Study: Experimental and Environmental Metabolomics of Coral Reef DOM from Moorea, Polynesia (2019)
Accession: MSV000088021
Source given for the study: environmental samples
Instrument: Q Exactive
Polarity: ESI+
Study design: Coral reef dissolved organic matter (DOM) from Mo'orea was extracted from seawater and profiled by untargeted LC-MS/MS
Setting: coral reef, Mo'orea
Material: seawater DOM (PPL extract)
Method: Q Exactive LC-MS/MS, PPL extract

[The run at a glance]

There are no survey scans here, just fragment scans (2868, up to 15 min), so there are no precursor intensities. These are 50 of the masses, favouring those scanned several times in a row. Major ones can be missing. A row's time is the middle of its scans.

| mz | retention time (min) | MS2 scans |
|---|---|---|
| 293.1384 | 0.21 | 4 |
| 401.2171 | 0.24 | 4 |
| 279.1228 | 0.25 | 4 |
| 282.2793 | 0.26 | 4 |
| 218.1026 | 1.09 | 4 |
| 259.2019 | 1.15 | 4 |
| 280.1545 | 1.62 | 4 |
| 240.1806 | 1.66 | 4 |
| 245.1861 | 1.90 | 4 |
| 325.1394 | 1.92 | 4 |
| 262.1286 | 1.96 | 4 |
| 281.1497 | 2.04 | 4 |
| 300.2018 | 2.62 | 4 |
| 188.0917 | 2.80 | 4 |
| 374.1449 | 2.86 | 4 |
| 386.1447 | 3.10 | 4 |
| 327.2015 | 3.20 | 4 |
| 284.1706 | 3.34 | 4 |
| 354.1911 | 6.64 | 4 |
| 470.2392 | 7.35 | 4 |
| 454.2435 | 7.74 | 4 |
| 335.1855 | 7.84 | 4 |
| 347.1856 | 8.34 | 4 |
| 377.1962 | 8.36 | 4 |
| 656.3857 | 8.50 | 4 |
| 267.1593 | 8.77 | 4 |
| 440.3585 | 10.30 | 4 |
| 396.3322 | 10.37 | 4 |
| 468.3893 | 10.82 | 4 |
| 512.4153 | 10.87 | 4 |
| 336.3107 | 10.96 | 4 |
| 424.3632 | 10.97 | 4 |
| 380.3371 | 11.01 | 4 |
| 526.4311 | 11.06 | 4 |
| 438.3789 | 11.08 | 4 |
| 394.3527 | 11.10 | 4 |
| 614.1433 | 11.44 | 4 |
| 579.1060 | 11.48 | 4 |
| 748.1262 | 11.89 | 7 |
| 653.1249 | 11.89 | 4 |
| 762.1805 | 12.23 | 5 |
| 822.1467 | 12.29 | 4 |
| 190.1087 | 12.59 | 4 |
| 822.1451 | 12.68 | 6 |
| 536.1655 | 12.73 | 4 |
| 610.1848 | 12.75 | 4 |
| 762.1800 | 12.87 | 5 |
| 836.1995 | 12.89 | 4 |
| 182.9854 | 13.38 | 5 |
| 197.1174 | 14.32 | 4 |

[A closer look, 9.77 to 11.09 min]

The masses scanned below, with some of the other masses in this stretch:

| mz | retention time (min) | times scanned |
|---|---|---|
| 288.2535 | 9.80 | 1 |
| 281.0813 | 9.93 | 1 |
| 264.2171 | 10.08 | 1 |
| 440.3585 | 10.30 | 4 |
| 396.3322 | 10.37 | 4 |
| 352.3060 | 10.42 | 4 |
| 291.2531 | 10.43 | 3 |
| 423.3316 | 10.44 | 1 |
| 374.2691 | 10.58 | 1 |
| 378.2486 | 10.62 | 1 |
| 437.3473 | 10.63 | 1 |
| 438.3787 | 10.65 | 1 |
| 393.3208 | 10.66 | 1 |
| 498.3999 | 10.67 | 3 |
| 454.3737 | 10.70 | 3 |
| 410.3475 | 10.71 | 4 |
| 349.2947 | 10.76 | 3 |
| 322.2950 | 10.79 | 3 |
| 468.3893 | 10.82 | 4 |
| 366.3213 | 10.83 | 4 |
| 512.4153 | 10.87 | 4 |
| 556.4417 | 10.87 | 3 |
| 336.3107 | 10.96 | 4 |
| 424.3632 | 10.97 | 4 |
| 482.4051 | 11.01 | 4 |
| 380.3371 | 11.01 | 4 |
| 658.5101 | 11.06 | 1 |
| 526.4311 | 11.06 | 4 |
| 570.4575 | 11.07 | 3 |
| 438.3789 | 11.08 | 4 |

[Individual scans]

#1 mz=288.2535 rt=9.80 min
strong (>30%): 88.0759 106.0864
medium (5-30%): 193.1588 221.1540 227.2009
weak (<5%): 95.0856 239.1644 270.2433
Tentative: Lauryl diethanolamide (C16H33NO3, [M+H]+), CCCCCCCCCCCC(=O)N(CCO)CCO, or a close isomer. The spectrum does not place double bonds or branches.
Assigned peaks:
  88.0759 C4H10NO+
  95.0856 C7H11+
  106.0864 C4H12NO2+
  227.2009 C14H27O2+
  270.2433 C16H32NO2+

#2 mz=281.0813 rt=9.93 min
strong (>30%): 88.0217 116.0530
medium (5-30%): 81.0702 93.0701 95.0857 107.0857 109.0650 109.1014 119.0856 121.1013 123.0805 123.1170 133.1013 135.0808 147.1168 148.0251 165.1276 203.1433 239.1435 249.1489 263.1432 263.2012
Likely formula C10H20N2OS3 ([M+H]+, ion C10H21N2OS3+). Estimated probability 0.93.
Assigned peaks:
  81.0702 C6H9+
  88.0217 C3H6NS+
  93.0701 C7H9+
  95.0857 C7H11+
  107.0857 C8H11+
  109.0650 C7H9O+
  109.1014 C8H13+
  116.0530 C5H10NS+
  119.0856 C9H11+
  121.1013 C9H13+
  123.0805 C8H11O+
  123.1170 C9H15+
  133.1013 C10H13+
  135.0808 C9H11O+
  148.0251 C5H10NS2+
Candidates for C10H20N2OS3 [M+H]+, with the chance of each:
  S-(diethylcarbamothioylsulfanyl) N,N-diethylcarbamothioate, CCN(CC)C(=O)SSC(=S)N(CC)CC 0.27
  not listed 0.73

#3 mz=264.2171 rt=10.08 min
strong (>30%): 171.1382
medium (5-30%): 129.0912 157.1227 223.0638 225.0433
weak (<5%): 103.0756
Best ion formula, uncertain: C13H30NO4+. Estimated probability 0.68.
Assigned peaks:
  103.0756 C5H11O2+
  129.0912 C7H13O2+
  171.1382 C10H19O2+
Candidates for C13H26O4 [M+NH4]+, with the chance of each:
  2-(2-methoxyethoxy)ethyl octanoate, CCCCCCCC(=O)OCCOCCOC 0.17
  not listed 0.83

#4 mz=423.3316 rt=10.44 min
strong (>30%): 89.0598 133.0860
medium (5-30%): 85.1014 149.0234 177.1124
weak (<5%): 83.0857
Composition C22H47O7+; not identified further. Estimated probability 1.00. Likely class: Organooxygen compounds.
Assigned peaks:
  83.0857 C6H11+
  85.1014 C6H13+
  89.0598 C4H9O2+
  133.0860 C6H13O3+
  177.1124 C8H17O4+

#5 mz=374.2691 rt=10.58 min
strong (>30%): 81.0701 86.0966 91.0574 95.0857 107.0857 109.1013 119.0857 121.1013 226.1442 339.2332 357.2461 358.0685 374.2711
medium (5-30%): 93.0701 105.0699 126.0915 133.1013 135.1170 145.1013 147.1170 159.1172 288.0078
Composition C23H36NO3+; not identified further. Estimated probability 1.00.
Assigned peaks:
  81.0701 C6H9+
  86.0966 C5H12N+
  93.0701 C7H9+
  95.0857 C7H11+
  105.0699 C8H9+
  107.0857 C8H11+
  109.1013 C8H13+
  119.0857 C9H11+
  121.1013 C9H13+
  126.0915 C7H12NO+
  133.1013 C10H13+
  135.1170 C10H15+
  145.1013 C11H13+
  147.1170 C11H15+
  159.1172 C12H15+
  226.1442 C12H20NO3+
  339.2332 C23H31O2+
  374.2711 C23H36NO3+ (precursor)

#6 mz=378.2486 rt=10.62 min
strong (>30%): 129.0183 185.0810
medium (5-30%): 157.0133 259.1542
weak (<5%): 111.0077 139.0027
Level 2: Tributyl citrate | C18H32O7 | [M+NH4]+ | CCCCOC(=O)CC(O)(CC(=O)OCCCC)C(=O)OCCCC. Class: Organic acids and derivatives / Carboxylic acids and derivatives.
Assigned peaks:
  111.0077 C5H3O3+
  129.0183 C5H5O4+
  157.0133 C6H5O5+
  185.0810 C9H13O4+
  259.1542 C13H23O5+

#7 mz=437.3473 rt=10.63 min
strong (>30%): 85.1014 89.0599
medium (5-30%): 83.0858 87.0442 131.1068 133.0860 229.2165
Composition C23H49O7+; not identified further. Estimated probability 1.00. Likely class: Organooxygen compounds.
Assigned peaks:
  83.0858 C6H11+
  85.1014 C6H13+
  87.0442 C4H7O2+
  89.0599 C4H9O2+
  131.1068 C7H15O2+
  133.0860 C6H13O3+
  229.2165 C14H29O2+

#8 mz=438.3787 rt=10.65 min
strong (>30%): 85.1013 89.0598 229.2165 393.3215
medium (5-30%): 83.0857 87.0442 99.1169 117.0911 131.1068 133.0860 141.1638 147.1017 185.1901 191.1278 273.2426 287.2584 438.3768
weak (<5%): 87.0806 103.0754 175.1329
Likely formula C23H48O6 ([M+NH4]+, ion C23H52NO6+). Estimated probability 0.99.
Assigned peaks:
  83.0857 C6H11+
  85.1013 C6H13+
  87.0442 C4H7O2+
  87.0806 C5H11O+
  99.1169 C7H15+
  103.0754 C5H11O2+
  117.0911 C6H13O2+
  131.1068 C7H15O2+
  141.1638 C10H21+
  147.1017 C7H15O3+
  175.1329 C9H19O3+
  185.1901 C12H25O+
  191.1278 C9H19O4+
  229.2165 C14H29O2+
  393.3215 C21H45O6+
  438.3768 C23H52NO6+ (precursor)

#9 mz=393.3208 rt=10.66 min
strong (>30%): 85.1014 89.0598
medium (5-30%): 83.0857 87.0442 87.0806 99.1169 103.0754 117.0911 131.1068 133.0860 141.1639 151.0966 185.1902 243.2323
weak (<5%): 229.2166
Likely formula C21H44O6 ([M+H]+, ion C21H45O6+). Estimated probability 0.99.
Assigned peaks:
  83.0857 C6H11+
  85.1014 C6H13+
  87.0442 C4H7O2+
  87.0806 C5H11O+
  99.1169 C7H15+
  103.0754 C5H11O2+
  117.0911 C6H13O2+
  131.1068 C7H15O2+
  141.1639 C10H21+
  151.0966 C6H15O4+
  185.1902 C12H25O+
  229.2166 C14H29O2+
  243.2323 C15H31O2+

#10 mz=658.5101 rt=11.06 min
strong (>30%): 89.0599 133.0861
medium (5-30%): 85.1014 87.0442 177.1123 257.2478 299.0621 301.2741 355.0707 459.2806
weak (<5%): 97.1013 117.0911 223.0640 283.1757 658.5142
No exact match. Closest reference: Polidocanol, CCCCCCCCCCCCOCCOCCOCCOCCOCCOCCOCCOCCOCCO ([M+NH4]+ 600.4681), shifted by +58.0419 (+C3H6O). Ion C33H72NO11+, neutral C33H68O11. Treat the relationship as a lead only.
Assigned peaks:
  85.1014 C6H13+
  87.0442 C4H7O2+
  89.0599 C4H9O2+
  97.1013 C7H13+
  117.0911 C6H13O2+
  133.0861 C6H13O3+
  177.1123 C8H17O4+
  257.2478 C16H33O2+
  283.1757 C12H27O7+
  301.2741 C18H37O3+
  658.5142 C33H72NO11+ (precursor)

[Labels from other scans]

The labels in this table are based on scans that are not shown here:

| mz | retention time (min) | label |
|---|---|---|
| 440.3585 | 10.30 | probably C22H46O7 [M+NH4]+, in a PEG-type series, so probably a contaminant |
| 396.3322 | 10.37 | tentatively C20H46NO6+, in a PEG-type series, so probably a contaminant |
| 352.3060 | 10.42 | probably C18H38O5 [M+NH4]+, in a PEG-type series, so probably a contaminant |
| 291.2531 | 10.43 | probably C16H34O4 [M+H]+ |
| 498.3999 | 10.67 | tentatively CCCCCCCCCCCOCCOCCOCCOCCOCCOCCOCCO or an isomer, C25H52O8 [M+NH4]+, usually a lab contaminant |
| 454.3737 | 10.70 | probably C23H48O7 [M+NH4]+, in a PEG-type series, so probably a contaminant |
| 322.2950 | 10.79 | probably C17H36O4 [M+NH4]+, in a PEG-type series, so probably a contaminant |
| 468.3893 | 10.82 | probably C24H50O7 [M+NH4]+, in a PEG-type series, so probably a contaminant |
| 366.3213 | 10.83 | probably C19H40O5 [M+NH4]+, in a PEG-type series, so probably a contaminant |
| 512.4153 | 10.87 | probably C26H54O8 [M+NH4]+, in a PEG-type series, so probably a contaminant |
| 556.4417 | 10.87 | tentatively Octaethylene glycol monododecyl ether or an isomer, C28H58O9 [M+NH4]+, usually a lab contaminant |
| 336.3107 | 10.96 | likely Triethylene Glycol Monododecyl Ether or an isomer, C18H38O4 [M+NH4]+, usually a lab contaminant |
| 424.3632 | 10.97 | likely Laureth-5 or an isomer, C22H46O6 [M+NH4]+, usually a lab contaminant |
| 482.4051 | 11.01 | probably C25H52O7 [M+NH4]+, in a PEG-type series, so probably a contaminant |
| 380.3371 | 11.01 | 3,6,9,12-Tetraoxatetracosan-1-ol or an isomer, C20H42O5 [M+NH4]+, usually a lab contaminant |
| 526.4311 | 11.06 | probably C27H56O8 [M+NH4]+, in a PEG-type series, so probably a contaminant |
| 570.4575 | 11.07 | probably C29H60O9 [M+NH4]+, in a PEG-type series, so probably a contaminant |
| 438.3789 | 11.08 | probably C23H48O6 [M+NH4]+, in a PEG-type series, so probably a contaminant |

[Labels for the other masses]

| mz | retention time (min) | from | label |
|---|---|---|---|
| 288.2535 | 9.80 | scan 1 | tentatively Lauryl diethanolamide or an isomer, C16H33NO3 [M+H]+, usually a lab contaminant |
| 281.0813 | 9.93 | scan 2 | probably C10H20N2OS3 [M+H]+ |
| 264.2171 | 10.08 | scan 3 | tentatively C13H30NO4+ |
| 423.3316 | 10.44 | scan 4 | C22H47O7+ |
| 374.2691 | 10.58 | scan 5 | C23H36NO3+ |
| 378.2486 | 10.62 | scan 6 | putatively Tributyl citrate, C18H32O7 [M+NH4]+, usually a lab contaminant |
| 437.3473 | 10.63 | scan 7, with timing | probably [M+H]+ of the molecule that gives 454.3737 (C23H48O7), in a PEG-type series, so probably a contaminant |
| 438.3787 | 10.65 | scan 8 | probably C23H48O6 [M+NH4]+, in a PEG-type series, so probably a contaminant |
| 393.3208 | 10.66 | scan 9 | probably C21H44O6 [M+H]+, in a PEG-type series, so probably a contaminant |
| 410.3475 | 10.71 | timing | probably [M+NH4]+ of the molecule that gives 393.3208 (C21H44O6), in a PEG-type series, so probably a contaminant |
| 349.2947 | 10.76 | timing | probably [M+H]+ of the molecule that gives 366.3213 (C19H40O5), in a PEG-type series, so probably a contaminant |
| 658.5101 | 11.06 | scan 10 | probably C33H68O11 [M+NH4]+, in a PEG-type series, so probably a contaminant |

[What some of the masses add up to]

- At 10.66 min, 2 masses probably come from one molecule, C21H44O6, in a PEG-type series, so probably a contaminant: 393.3208 [M+H]+ and 410.3475 [M+NH4]+.
- At 10.70 min, 2 masses probably come from one molecule, C23H48O7, in a PEG-type series, so probably a contaminant: 454.3737 [M+NH4]+ and 437.3473 [M+H]+.
- At 10.83 min, 2 masses probably come from one molecule, C19H40O5, in a PEG-type series, so probably a contaminant: 366.3213 [M+NH4]+ and 349.2947 [M+H]+.